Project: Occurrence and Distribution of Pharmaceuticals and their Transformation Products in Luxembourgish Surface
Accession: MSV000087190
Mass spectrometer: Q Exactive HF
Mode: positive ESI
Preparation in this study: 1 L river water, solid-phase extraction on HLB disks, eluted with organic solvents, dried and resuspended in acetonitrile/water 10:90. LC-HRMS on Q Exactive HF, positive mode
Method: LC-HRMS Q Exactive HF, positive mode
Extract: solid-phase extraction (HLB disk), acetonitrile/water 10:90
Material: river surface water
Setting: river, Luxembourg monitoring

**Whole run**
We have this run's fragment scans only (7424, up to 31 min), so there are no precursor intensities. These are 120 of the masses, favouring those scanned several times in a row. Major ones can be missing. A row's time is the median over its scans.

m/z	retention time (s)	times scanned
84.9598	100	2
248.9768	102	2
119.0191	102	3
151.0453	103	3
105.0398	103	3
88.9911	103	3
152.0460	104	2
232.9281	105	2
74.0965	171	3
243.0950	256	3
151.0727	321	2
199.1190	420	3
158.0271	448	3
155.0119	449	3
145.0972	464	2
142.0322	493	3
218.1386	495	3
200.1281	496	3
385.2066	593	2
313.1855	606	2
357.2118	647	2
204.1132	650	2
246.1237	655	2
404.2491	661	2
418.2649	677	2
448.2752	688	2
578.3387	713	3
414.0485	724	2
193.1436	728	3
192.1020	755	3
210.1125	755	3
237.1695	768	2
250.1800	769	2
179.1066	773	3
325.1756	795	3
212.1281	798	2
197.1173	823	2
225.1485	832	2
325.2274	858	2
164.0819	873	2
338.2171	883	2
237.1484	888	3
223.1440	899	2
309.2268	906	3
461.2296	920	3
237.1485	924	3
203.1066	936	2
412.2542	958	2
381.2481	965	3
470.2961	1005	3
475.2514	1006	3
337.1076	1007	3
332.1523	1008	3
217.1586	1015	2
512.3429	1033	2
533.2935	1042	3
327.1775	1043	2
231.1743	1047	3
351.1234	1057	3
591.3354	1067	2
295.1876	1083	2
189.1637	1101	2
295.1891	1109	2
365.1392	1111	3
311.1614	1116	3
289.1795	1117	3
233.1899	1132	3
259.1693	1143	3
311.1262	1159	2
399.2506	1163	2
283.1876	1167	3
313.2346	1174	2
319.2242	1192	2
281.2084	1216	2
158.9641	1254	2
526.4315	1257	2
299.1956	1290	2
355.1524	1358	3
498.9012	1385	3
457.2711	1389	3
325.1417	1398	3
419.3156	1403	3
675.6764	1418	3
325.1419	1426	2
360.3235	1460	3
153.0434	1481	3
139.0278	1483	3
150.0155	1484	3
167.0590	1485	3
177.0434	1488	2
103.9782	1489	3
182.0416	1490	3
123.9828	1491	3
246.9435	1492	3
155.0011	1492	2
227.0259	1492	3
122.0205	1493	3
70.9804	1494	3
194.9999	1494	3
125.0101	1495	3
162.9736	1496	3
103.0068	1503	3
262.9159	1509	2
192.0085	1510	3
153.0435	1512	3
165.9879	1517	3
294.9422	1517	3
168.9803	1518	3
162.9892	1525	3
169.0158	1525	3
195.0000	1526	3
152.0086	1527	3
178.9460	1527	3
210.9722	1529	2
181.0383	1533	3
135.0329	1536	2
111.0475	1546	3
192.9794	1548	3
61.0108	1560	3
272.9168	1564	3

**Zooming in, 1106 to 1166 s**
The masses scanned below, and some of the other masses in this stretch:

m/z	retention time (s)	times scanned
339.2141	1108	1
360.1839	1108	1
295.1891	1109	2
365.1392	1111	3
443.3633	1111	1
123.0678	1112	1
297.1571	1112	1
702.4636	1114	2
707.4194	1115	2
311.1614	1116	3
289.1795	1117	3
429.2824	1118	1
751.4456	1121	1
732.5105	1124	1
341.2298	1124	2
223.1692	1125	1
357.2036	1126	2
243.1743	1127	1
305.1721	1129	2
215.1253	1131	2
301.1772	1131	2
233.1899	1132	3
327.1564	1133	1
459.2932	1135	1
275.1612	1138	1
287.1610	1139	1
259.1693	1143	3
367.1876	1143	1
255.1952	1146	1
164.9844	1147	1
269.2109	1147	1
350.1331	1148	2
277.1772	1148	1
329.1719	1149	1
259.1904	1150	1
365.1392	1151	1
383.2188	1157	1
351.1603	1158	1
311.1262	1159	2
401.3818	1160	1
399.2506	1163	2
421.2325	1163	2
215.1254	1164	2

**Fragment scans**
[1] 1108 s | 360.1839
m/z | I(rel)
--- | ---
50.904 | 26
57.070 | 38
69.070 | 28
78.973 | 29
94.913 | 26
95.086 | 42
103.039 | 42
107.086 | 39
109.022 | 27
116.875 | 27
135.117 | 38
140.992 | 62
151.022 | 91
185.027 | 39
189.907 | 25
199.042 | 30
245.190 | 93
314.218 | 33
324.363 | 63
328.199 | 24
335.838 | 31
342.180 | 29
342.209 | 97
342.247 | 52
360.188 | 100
Tentative composition C17H30NO5S+. This scan alone may not settle the call.

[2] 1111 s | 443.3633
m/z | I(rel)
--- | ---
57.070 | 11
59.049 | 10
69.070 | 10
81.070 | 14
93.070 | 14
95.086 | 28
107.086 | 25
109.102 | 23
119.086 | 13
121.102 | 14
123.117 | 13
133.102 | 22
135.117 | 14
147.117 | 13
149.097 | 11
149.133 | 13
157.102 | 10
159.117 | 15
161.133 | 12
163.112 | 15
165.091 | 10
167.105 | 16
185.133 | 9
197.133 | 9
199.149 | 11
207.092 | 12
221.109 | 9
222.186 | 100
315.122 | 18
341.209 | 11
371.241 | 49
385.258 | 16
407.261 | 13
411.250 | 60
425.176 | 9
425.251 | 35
Tentative composition C28H47N2O2+. Estimated probability 0.61.
Peaks: 222.186 C14H24NO+ | 199.149 C15H19+ | 197.133 C15H17+ | 185.133 C14H17+ | 165.091 C10H13O2+ | 163.112 C11H15O+ | 161.133 C12H17+ | 159.117 C12H15+ | 157.102 C12H13+ | 149.133 C11H17+ | 149.097 C10H13O+ | 147.117 C11H15+ | 135.117 C10H15+ | 133.102 C10H13+ | 123.117 C9H15+ | 121.102 C9H13+ | 119.086 C9H11+ | 109.102 C8H13+ | 107.086 C8H11+ | 95.086 C7H11+ | 93.070 C7H9+ | 81.070 C6H9+ | 69.070 C5H9+ | 59.049 C3H7O+ | 57.070 C4H9+

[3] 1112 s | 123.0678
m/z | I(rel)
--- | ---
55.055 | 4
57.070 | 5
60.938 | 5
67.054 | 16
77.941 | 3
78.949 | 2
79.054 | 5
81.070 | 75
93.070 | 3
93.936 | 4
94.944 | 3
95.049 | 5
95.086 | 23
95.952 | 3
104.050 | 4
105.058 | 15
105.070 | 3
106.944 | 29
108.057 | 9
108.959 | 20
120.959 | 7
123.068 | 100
Mass differences fit H2O to 105.058. Low-mass fragments fit 95.049 C6H7O+, 81.070 C6H9+, 79.054 C6H7+, 67.054 C5H7+, 57.070 C4H9+.

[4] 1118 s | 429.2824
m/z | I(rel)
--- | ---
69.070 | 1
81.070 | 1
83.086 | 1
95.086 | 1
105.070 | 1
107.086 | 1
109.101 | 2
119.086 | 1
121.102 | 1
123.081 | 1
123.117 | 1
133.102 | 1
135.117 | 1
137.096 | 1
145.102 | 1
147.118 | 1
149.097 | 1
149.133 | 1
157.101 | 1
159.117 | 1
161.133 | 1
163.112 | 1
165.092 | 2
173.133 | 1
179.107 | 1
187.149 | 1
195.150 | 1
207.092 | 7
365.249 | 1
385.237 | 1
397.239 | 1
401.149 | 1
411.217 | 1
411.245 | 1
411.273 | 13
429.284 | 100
Mass differences fit H2O to 411.273. Low-mass fragments fit 173.133 C13H17+, 161.133 C12H17+, 159.117 C12H15+, 149.133 C11H17+, 149.097 C10H13O+, 147.118 C11H15+, 145.102 C11H13+, 137.096 C9H13O+, 135.117 C10H15+, 133.102 C10H13+, 123.117 C9H15+, 121.102 C9H13+, 119.086 C9H11+, 109.101 C8H13+, 107.086 C8H11+, 105.070 C8H9+, 95.086 C7H11+, 83.086 C6H11+, 81.070 C6H9+, 69.070 C5H9+.

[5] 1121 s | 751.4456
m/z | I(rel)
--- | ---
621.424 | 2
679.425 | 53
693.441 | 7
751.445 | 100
Candidate ion formulas, none certain: C35H68NaO15+ 0.24.

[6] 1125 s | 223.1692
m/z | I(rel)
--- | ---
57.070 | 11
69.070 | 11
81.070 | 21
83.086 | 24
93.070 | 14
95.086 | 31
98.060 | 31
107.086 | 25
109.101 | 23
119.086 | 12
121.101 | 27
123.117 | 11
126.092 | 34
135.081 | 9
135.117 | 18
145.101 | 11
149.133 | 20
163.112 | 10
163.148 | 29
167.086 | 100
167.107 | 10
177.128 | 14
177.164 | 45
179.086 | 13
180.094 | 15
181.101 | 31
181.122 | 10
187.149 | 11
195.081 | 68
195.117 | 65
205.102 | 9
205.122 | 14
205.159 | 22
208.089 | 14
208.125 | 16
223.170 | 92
Likely formula C14H22O2 ([M+H]+, ion C14H23O2+).

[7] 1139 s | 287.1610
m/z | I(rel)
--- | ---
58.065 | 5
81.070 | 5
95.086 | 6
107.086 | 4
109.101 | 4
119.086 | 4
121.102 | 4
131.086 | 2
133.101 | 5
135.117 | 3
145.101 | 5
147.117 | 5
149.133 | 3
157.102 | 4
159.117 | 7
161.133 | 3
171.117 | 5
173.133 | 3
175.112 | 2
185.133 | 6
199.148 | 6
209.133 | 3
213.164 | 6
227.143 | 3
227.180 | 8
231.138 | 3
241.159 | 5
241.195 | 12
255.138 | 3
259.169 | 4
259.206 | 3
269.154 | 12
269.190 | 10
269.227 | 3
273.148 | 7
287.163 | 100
Low-mass fragments fit 173.133 C13H17+, 161.133 C12H17+, 159.117 C12H15+, 149.133 C11H17+, 147.117 C11H15+, 145.101 C11H13+, 135.117 C10H15+, 133.101 C10H13+, 131.086 C10H11+, 121.102 C9H13+, 119.086 C9H11+, 109.101 C8H13+, 107.086 C8H11+, 95.086 C7H11+, 81.070 C6H9+, 58.065 C3H8N+.

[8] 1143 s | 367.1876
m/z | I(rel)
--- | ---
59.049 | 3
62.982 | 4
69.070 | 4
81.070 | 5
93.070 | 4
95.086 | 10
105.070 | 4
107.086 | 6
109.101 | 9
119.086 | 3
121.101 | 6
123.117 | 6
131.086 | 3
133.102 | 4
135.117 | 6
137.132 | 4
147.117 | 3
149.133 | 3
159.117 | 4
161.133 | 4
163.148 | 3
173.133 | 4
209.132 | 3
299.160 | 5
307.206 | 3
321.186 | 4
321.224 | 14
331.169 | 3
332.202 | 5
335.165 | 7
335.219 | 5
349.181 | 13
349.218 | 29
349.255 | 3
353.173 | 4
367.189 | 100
Tentative composition C21H28NaO4+. Estimated probability 0.59.
Peaks: 367.189 C21H28NaO4+ (precursor) | 353.173 C20H26NaO4+ | 173.133 C13H17+ | 163.148 C12H19+ | 161.133 C12H17+ | 159.117 C12H15+ | 149.133 C11H17+ | 147.117 C11H15+ | 137.132 C10H17+ | 135.117 C10H15+ | 133.102 C10H13+ | 131.086 C10H11+ | 123.117 C9H15+ | 121.101 C9H13+ | 119.086 C9H11+ | 109.101 C8H13+ | 107.086 C8H11+ | 105.070 C8H9+ | 95.086 C7H11+ | 93.070 C7H9+ | 81.070 C6H9+ | 69.070 C5H9+ | 59.049 C3H7O+

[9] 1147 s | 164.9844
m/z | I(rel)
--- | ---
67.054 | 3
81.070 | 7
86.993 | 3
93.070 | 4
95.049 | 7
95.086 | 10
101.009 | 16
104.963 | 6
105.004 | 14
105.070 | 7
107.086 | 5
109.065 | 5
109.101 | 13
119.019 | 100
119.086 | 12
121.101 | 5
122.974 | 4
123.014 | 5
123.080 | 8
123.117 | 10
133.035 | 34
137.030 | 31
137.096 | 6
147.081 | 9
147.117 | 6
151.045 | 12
Unassigned.

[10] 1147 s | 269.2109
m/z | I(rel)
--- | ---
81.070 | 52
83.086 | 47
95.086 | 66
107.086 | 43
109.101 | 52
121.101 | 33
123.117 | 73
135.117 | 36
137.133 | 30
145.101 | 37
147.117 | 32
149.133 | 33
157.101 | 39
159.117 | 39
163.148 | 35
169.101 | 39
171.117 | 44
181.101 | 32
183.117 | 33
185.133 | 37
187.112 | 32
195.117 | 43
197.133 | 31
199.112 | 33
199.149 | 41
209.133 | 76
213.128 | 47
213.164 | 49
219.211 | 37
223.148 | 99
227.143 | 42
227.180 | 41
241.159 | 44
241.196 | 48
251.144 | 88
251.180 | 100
Tentative composition C16H29O3+. This scan alone may not settle the call.

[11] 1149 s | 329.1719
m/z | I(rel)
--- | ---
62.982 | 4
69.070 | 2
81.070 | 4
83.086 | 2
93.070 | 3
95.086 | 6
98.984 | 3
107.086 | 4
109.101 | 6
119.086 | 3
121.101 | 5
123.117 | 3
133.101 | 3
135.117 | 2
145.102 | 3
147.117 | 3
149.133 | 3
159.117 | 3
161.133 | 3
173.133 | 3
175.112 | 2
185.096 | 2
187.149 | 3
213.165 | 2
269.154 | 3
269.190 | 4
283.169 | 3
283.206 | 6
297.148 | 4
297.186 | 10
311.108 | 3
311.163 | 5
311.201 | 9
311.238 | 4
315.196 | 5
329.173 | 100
Tentative composition C18H26NaO4+. The call may need more than this one scan. Estimated probability 0.64.
Peaks: 329.173 C18H26NaO4+ (precursor) | 311.163 C18H24NaO3+ | 297.148 C17H22NaO3+ | 269.154 C18H21O2+ | 213.165 C16H21+ | 187.149 C14H19+ | 185.096 C13H13O+ | 175.112 C12H15O+ | 173.133 C13H17+ | 161.133 C12H17+ | 159.117 C12H15+ | 149.133 C11H17+ | 147.117 C11H15+ | 145.102 C11H13+ | 135.117 C10H15+ | 133.101 C10H13+ | 123.117 C9H15+ | 121.101 C9H13+ | 119.086 C9H11+ | 109.101 C8H13+ | 107.086 C8H11+ | 95.086 C7H11+ | 93.070 C7H9+ | 83.086 C6H11+ | 81.070 C6H9+ | 69.070 C5H9+

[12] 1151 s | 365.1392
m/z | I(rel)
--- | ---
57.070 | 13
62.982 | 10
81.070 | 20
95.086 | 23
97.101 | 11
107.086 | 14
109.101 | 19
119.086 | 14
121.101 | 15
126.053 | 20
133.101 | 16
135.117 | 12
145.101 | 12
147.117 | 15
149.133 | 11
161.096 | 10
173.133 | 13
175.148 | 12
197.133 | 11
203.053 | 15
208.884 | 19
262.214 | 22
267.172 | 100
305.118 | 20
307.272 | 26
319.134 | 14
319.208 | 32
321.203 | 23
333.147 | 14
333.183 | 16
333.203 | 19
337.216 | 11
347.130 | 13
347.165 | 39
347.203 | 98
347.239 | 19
Mass differences fit H2O to 347.130, CH2O2 to 319.134, C2H4O2 to 305.118. Low-mass fragments fit 149.133 C11H17+, 147.117 C11H15+, 145.101 C11H13+, 135.117 C10H15+, 133.101 C10H13+, 121.101 C9H13+, 119.086 C9H11+, 109.101 C8H13+, 107.086 C8H11+, 97.101 C7H13+, 95.086 C7H11+, 81.070 C6H9+, 57.070 C4H9+.

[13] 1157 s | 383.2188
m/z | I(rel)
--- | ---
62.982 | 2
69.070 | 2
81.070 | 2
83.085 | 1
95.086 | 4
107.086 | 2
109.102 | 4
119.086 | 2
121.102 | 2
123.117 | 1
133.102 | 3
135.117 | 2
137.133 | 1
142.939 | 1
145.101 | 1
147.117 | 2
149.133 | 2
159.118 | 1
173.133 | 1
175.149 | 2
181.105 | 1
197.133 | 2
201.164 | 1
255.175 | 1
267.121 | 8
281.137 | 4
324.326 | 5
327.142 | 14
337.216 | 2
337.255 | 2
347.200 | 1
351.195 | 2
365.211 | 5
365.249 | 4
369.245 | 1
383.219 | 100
Tentative composition C22H32NaO4+.

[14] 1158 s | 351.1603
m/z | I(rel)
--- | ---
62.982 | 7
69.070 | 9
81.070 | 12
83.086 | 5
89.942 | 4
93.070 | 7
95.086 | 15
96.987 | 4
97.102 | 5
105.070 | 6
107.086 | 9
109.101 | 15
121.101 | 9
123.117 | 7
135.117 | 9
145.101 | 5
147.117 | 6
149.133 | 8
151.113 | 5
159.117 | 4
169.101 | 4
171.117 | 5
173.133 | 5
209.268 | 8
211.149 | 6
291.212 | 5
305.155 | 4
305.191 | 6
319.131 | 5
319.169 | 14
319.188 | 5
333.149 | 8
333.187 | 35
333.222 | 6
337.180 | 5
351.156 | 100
Mass differences fit CH2O2 to 305.155. Low-mass fragments fit 173.133 C13H17+, 171.117 C13H15+, 169.101 C13H13+, 159.117 C12H15+, 151.113 C10H15O+, 149.133 C11H17+, 147.117 C11H15+, 145.101 C11H13+, 135.117 C10H15+, 123.117 C9H15+, 121.101 C9H13+, 109.101 C8H13+, 107.086 C8H11+, 105.070 C8H9+, 97.102 C7H13+, 95.086 C7H11+, 93.070 C7H9+, 83.086 C6H11+, 81.070 C6H9+, 69.070 C5H9+.

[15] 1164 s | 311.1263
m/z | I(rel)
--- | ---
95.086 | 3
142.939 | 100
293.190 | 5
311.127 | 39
Tentative composition C17H20NaO4+. Another ion of the same compound would help confirm this.

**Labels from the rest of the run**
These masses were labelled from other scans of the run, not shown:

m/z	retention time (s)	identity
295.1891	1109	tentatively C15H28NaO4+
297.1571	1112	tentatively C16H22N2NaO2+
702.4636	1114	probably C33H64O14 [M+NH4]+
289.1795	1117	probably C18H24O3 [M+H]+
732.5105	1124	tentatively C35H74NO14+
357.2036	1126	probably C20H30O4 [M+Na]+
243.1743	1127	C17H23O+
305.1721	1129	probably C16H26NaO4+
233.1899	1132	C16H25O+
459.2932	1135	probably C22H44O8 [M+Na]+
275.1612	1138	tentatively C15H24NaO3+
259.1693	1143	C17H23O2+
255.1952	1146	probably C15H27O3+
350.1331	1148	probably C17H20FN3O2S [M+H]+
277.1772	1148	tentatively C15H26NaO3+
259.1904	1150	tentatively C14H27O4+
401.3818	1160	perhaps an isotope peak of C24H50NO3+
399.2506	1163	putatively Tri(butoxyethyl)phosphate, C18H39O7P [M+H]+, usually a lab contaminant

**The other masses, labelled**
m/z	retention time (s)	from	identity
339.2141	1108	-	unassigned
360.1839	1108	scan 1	tentatively C17H30NO5S+
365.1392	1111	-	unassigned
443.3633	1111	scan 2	tentatively C28H47N2O2+
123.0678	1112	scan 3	unassigned
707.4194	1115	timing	probably [M+Na]+ of the molecule that gives 702.4636 (C33H64O14)
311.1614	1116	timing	probably [M+Na]+ of the molecule that gives 289.1795 (C18H24O3)
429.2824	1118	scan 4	unassigned
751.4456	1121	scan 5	unassigned
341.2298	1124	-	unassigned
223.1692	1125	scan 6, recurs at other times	probably C14H22O2 [M+H]+ (perhaps background, or a peak's tail)
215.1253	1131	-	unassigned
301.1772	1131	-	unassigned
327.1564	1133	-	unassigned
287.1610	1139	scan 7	unassigned
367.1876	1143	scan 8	tentatively C21H28NaO4+
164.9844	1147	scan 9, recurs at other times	unassigned (perhaps background, or a peak's tail)
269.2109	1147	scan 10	tentatively C16H29O3+
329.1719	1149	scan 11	tentatively C18H26NaO4+
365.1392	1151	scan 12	unassigned
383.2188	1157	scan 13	tentatively C22H32NaO4+
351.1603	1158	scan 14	unassigned
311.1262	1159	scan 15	tentatively C17H20NaO4+
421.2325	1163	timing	probably [M+Na]+ of the molecule that gives 399.2506 (putatively Tri(butoxyethyl)phosphate), usually a lab contaminant
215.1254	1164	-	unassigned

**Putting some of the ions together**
- At 1114 s, 2 masses probably come from one molecule, C33H64O14: 702.4636 [M+NH4]+ and 707.4194 [M+Na]+.
- At 1117 s, 2 masses probably come from one molecule, C18H24O3: 289.1795 [M+H]+ and 311.1614 [M+Na]+.
- At 1163 s, 2 masses probably come from one molecule, putatively Tri(butoxyethyl)phosphate (C18H39O7P), usually a lab contaminant: 399.2506 [M+H]+ and 421.2325 [M+Na]+.